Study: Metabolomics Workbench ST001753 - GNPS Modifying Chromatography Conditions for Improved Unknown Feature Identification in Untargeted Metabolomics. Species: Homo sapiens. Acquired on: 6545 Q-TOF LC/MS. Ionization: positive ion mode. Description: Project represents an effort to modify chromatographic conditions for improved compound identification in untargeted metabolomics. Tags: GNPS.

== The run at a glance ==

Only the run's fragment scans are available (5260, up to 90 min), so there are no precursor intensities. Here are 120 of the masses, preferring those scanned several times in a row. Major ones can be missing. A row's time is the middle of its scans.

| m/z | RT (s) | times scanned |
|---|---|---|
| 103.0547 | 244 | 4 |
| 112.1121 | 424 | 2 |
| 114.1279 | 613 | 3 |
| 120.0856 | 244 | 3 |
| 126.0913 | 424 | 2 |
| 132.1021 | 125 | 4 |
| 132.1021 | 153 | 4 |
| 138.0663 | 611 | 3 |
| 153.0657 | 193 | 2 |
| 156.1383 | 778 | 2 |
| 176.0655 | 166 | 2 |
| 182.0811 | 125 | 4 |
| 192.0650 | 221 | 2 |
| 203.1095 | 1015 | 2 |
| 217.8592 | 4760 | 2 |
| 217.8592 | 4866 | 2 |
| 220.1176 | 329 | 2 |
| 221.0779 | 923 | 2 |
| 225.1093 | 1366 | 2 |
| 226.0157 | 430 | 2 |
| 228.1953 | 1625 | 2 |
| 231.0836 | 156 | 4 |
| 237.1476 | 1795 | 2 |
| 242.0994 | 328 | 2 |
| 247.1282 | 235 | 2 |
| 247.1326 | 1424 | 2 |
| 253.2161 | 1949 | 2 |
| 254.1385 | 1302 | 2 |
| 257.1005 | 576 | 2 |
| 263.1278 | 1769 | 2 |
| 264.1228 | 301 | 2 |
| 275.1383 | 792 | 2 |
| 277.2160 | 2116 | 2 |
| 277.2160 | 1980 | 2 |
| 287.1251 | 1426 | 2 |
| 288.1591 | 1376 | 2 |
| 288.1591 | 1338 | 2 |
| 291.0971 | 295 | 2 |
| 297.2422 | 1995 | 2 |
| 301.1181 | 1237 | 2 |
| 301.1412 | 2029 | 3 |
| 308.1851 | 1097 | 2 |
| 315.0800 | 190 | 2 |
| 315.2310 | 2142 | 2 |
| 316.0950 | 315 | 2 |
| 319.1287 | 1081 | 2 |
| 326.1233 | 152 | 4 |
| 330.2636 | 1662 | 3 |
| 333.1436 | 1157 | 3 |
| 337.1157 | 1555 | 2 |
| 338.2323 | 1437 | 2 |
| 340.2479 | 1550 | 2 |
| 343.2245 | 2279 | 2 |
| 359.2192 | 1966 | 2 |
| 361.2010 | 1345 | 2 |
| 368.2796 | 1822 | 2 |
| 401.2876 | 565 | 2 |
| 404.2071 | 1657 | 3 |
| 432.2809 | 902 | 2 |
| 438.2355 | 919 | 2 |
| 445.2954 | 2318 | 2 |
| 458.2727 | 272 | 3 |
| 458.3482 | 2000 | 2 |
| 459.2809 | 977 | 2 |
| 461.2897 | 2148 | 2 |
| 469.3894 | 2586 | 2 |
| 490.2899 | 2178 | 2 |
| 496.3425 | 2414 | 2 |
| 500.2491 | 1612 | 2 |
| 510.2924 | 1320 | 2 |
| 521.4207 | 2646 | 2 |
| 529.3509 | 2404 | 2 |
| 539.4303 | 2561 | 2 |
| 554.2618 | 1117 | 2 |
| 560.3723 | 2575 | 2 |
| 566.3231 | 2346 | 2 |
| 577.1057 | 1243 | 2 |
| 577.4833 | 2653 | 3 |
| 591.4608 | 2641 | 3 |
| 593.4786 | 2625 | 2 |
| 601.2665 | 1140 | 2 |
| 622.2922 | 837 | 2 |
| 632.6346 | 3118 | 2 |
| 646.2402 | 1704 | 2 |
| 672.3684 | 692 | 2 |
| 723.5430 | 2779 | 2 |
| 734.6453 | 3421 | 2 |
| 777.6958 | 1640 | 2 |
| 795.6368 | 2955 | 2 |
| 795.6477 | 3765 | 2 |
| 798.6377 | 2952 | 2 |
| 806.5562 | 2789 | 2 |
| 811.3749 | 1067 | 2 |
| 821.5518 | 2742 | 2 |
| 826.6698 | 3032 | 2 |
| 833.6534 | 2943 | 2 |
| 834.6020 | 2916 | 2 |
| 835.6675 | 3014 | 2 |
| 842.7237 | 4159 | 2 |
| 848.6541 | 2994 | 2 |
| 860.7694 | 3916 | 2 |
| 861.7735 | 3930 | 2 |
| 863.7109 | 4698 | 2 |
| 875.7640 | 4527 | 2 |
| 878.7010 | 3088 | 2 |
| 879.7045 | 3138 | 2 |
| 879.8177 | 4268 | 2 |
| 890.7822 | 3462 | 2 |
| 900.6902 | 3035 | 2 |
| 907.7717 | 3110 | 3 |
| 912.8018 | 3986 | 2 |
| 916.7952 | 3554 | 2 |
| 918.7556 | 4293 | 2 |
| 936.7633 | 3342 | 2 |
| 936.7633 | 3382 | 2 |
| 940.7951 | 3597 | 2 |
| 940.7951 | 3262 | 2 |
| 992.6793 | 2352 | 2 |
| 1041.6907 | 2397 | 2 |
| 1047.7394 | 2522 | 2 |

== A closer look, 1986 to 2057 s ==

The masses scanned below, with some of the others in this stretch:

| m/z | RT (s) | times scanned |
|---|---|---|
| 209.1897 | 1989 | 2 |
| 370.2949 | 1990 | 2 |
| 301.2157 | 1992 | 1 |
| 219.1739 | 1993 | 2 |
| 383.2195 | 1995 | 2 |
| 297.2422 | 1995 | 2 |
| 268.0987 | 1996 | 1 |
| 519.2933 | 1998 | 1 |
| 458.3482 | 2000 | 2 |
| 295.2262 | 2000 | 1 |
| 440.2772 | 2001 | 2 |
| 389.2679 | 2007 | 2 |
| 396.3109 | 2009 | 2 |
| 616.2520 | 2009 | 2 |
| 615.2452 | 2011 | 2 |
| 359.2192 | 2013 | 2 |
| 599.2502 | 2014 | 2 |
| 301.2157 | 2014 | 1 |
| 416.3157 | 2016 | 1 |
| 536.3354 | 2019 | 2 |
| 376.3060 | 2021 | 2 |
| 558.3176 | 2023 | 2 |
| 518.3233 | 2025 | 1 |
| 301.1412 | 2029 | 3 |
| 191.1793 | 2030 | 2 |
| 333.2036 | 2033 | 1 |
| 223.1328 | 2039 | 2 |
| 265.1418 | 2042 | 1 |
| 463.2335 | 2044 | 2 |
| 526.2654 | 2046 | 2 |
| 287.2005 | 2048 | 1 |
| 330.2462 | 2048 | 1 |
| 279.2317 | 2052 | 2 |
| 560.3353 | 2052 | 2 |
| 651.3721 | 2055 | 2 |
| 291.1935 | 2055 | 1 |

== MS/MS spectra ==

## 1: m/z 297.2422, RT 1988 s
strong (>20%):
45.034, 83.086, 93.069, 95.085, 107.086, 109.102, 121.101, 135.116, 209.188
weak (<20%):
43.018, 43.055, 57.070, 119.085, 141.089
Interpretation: Ion formula C18H33O3+; adduct and structure open.

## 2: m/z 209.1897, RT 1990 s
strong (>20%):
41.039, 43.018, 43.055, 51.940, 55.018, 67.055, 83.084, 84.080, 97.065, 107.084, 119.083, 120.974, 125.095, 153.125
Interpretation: Low-mass fragments fit 97.065 C6H9O+, 55.018 C3H3O+, 43.055 C3H7+, 43.018 C2H3O+, 41.039 C3H5+.

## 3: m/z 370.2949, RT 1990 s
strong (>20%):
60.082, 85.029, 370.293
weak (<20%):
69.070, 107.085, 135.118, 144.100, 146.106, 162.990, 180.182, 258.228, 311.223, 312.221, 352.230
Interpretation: acylcarnitine; CAR 14:1; C21H39NO4; [M+H]+.

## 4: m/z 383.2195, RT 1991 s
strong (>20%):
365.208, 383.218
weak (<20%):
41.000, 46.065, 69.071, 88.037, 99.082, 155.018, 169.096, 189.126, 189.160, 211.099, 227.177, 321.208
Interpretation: Best ion formula, uncertain: C22H32NaO4+.

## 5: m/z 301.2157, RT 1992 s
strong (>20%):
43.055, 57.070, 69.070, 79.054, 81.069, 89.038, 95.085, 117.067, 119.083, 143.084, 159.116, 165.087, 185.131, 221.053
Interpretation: Ion formula C20H29O2+; adduct and structure open.

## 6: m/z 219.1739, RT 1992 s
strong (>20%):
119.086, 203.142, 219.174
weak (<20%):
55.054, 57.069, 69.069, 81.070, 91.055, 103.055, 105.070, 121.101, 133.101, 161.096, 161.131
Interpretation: Ion formula C15H23O+; adduct and structure open. Likely class: Benzene and substituted derivatives.

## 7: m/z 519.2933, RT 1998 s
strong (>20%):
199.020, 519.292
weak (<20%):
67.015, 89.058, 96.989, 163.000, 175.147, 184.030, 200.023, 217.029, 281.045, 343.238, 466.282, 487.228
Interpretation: [M+Na]+ of C27H44O8; probably Pregnanediol glucuronide, CC(O)C1CCC2C3CCC4CC(OC5OC(C(=O)O)C(O)C(O)C5O)CCC4(C)C3CCC12C or a near isomer. Likely class: Steroids and steroid derivatives.

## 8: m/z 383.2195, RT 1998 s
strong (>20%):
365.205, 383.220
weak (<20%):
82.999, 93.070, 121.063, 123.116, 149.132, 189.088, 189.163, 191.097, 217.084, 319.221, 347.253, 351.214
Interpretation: Best ion formula, uncertain: C22H32NaO4+.

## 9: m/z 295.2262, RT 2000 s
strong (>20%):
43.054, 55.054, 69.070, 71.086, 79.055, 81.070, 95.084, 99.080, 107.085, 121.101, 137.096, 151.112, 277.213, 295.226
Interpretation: C18H31O3+; most likely C18H30O3 as [M+H]+. No structure assigned.

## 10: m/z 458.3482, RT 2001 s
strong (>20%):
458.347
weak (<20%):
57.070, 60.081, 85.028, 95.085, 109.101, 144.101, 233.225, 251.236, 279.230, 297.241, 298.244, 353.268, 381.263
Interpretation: [M+H]+ of CAR 18:1;O2, C25H47NO6 (rule-based lipid annotation).

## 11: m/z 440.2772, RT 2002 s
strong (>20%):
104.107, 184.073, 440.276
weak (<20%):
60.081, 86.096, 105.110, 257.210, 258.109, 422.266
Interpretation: Fragments are those of a lysophosphatidylcholine. Mass fits LPC 12:0, C20H42NO7P, as [M+H]+.

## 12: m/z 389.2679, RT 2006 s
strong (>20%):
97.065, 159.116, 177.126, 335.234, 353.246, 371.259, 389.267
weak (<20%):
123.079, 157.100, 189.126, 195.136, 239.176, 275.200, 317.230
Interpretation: [M+H]+ of C24H36O4; probably 7alpha-hydroxy-3-oxochol-4-en-24-oate, CC(CCC(=O)O)C1CCC2C3C(O)CC4=CC(=O)CCC4(C)C3CCC12C or a near isomer.
Chance of each structure for C24H36O4 [M+H]+:
- 7alpha-hydroxy-3-oxochol-4-en-24-oate, CC(CCC(=O)O)C1CCC2C3C(O)CC4=CC(=O)CCC4(C)C3CCC12C, p=43%
- 6beta-Hydroxy-3-oxochol-4-en-24-oic Acid, CC(CCC(=O)O)C1CCC2C3CC(O)C4=CC(=O)CCC4(C)C3CCC12C, p=5%
- CC(CCC(=O)O)C1CCC2C3CCC4=CC(=O)CCC4(C)C3(O)CCC12C, p=4%
- not listed, p=48%

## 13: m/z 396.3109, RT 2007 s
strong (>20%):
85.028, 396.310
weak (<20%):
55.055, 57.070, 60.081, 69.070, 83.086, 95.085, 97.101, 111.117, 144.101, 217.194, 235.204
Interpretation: Ion formula C23H42NO4+; adduct and structure open.

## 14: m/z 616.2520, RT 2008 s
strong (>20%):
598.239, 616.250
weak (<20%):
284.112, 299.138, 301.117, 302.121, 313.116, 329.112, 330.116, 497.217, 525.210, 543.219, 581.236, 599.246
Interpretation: Formula C34H32F3N5O3 ([M+H]+), rings plus double bonds: 20. No structure assigned.

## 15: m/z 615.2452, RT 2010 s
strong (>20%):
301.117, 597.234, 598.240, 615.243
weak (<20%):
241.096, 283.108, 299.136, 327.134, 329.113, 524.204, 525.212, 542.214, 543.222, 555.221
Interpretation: C33H35N4O8+; most likely C33H34N4O8 as [M+H]+. No structure assigned.

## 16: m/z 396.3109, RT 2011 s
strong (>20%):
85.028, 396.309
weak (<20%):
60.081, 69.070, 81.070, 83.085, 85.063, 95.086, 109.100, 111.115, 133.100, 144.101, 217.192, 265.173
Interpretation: Ion formula C23H42NO4+; adduct and structure open.

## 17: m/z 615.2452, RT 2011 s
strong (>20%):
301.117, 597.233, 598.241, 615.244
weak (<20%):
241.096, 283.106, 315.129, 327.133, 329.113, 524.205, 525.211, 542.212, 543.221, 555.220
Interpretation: C33H35N4O8+; most likely C33H34N4O8 as [M+H]+. No structure assigned.

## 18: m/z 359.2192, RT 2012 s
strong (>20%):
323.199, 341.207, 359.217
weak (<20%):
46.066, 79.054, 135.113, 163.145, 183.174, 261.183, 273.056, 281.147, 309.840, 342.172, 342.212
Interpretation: C20H32NaO4+; most likely C20H32O4 as [M+Na]+. No structure assigned.

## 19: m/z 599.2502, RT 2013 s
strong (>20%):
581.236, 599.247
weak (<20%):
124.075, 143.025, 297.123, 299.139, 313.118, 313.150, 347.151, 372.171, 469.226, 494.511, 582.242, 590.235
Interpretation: Best ion formula, uncertain: C33H35N4O7+.

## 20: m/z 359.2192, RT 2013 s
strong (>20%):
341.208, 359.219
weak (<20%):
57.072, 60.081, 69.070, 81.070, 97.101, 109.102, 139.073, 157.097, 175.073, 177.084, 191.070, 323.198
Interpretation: Ion formula C20H32NaO4+; adduct and structure open.

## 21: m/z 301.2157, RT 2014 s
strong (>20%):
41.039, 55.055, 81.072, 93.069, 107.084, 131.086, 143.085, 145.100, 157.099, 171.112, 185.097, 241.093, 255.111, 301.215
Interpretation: Ion formula C20H29O2+; adduct and structure open.

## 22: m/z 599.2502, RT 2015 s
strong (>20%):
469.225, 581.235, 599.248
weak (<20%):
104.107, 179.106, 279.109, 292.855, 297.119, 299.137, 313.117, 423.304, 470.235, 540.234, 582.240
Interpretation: Low-mass fragments fit 104.107 C5H14NO+. Commonly read as 104.107 (choline), though other structures fit.

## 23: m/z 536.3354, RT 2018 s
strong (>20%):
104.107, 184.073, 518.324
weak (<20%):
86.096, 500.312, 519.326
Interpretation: C26H51NO8P+; most likely C26H50NO8P as [M+H]+. No structure assigned.

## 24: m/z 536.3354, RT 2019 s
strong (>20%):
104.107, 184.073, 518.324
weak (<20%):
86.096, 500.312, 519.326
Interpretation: C26H51NO8P+; most likely C26H50NO8P as [M+H]+. No structure assigned. Likely class: Glycerophospholipids.

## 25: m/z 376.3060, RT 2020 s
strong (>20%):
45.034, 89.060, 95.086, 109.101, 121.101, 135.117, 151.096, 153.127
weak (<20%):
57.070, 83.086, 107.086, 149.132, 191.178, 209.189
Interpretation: C20H42NO5+; most likely C20H38O5 as [M+NH4]+. No structure assigned.

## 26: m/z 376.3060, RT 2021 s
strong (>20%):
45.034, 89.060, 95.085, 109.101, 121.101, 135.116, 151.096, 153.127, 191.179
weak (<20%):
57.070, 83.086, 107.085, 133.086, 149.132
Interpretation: C20H42NO5+; most likely C20H38O5 as [M+NH4]+. No structure assigned.

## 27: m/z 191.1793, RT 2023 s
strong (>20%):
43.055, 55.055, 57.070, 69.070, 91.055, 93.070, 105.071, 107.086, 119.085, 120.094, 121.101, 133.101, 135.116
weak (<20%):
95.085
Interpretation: Ion formula C14H23+; adduct and structure open.

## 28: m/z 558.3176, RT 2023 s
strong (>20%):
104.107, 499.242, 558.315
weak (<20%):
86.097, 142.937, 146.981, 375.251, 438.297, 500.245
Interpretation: Elutes with scan 23, and together they fit one molecule, C26H50NO8P, as [M+H]+ there and [M+Na]+ here. So this ion is probably C26H50NNaO8P+.

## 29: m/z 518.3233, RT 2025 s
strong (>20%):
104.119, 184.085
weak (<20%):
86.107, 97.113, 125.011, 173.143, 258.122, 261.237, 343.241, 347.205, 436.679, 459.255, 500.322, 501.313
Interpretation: Best ion formula, uncertain: C26H49NO7P+. This ion alone may not settle the call.

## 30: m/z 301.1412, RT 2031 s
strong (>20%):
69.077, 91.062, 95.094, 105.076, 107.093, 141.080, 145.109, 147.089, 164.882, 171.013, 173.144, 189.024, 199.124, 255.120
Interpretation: Not annotated.

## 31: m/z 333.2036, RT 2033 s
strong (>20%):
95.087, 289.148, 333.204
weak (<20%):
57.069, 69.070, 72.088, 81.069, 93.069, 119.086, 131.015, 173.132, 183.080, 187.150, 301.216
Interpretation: Low-mass fragments fit 173.132 C13H17+, 93.069 C7H9+, 81.069 C6H9+, 69.070 C5H9+, 57.069 C4H9+.

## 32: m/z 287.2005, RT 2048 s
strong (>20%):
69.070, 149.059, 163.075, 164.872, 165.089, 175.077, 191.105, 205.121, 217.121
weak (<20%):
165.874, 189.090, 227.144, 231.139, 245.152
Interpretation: Best ion formula, uncertain: C19H27O2+. The call may need more than this one scan.

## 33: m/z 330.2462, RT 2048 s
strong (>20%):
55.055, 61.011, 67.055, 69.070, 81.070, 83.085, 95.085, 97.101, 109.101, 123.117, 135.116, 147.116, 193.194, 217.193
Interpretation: C18H36NO2S+ fits the precursor's mass; [M+H]+ of C18H35NO2S. Structure not assigned.

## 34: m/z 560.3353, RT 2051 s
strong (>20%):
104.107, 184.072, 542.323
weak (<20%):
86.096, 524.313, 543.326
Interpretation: Likely the lipid LPC 20:4;O (C28H50NO8P, [M+H]+).

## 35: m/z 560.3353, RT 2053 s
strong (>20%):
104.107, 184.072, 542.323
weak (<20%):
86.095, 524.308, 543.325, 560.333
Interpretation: Likely the lipid LPC 20:4;O (C28H50NO8P, [M+H]+).

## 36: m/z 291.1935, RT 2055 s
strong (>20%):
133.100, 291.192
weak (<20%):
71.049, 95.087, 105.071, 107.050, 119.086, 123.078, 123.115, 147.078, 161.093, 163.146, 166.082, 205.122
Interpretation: Best ion formula, uncertain: C16H28NaO3+.

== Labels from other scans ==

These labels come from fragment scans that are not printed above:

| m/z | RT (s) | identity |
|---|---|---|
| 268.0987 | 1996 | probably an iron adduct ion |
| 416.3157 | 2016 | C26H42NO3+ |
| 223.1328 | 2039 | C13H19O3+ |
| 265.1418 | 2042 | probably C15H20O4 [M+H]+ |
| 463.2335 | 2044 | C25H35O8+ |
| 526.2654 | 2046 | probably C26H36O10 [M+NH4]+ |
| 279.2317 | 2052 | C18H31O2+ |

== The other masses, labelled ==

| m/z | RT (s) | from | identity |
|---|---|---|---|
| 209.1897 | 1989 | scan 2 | unknown |
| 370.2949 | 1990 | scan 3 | CAR 14:1, C21H39NO4 [M+H]+ |
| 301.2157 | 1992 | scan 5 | probably C20H29O2+ |
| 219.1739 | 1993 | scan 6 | C15H23O+ |
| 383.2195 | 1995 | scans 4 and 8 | tentatively C22H32NaO4+ |
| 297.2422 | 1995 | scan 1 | C18H33O3+ |
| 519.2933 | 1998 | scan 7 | likely Pregnanediol glucuronide or an isomer, C27H44O8 [M+Na]+ |
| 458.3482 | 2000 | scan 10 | CAR 18:1;O2, C25H47NO6 [M+H]+ |
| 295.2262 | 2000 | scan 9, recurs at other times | probably C18H30O3 [M+H]+ (perhaps background, or a peak's tail) |
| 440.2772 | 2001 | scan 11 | LPC 12:0, C20H42NO7P [M+H]+ |
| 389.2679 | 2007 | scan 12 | likely 7alpha-hydroxy-3-oxochol-4-en-24-oate or an isomer, C24H36O4 [M+H]+ |
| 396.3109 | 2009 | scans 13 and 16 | C23H42NO4+ |
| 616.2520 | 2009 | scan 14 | probably C34H32F3N5O3 [M+H]+ |
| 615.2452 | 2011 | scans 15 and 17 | probably C33H34N4O8 [M+H]+ |
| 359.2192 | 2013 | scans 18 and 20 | probably C20H32O4 [M+Na]+ |
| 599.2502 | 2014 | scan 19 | tentatively C33H35N4O7+ |
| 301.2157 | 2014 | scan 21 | C20H29O2+ |
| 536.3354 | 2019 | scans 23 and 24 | probably C26H50NO8P [M+H]+ |
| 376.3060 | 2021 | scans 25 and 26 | probably C20H38O5 [M+NH4]+ |
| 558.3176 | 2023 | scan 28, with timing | probably [M+Na]+ of the molecule that gives 536.3354 (C26H50NO8P) |
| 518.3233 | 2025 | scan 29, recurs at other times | tentatively C26H49NO7P+ (perhaps background, or a peak's tail) |
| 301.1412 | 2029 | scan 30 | unknown |
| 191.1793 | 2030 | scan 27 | C14H23+ |
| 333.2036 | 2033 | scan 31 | unknown |
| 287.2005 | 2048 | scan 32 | tentatively C19H27O2+ |
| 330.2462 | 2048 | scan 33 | probably C18H35NO2S [M+H]+ |
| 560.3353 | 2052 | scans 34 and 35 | likely LPC 20:4;O, C28H50NO8P [M+H]+ |
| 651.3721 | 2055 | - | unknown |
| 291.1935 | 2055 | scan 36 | tentatively C16H28NaO3+ |

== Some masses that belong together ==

- At 2019 s, 2 masses probably come from one molecule, C26H50NO8P: 536.3354 [M+H]+ and 558.3176 [M+Na]+.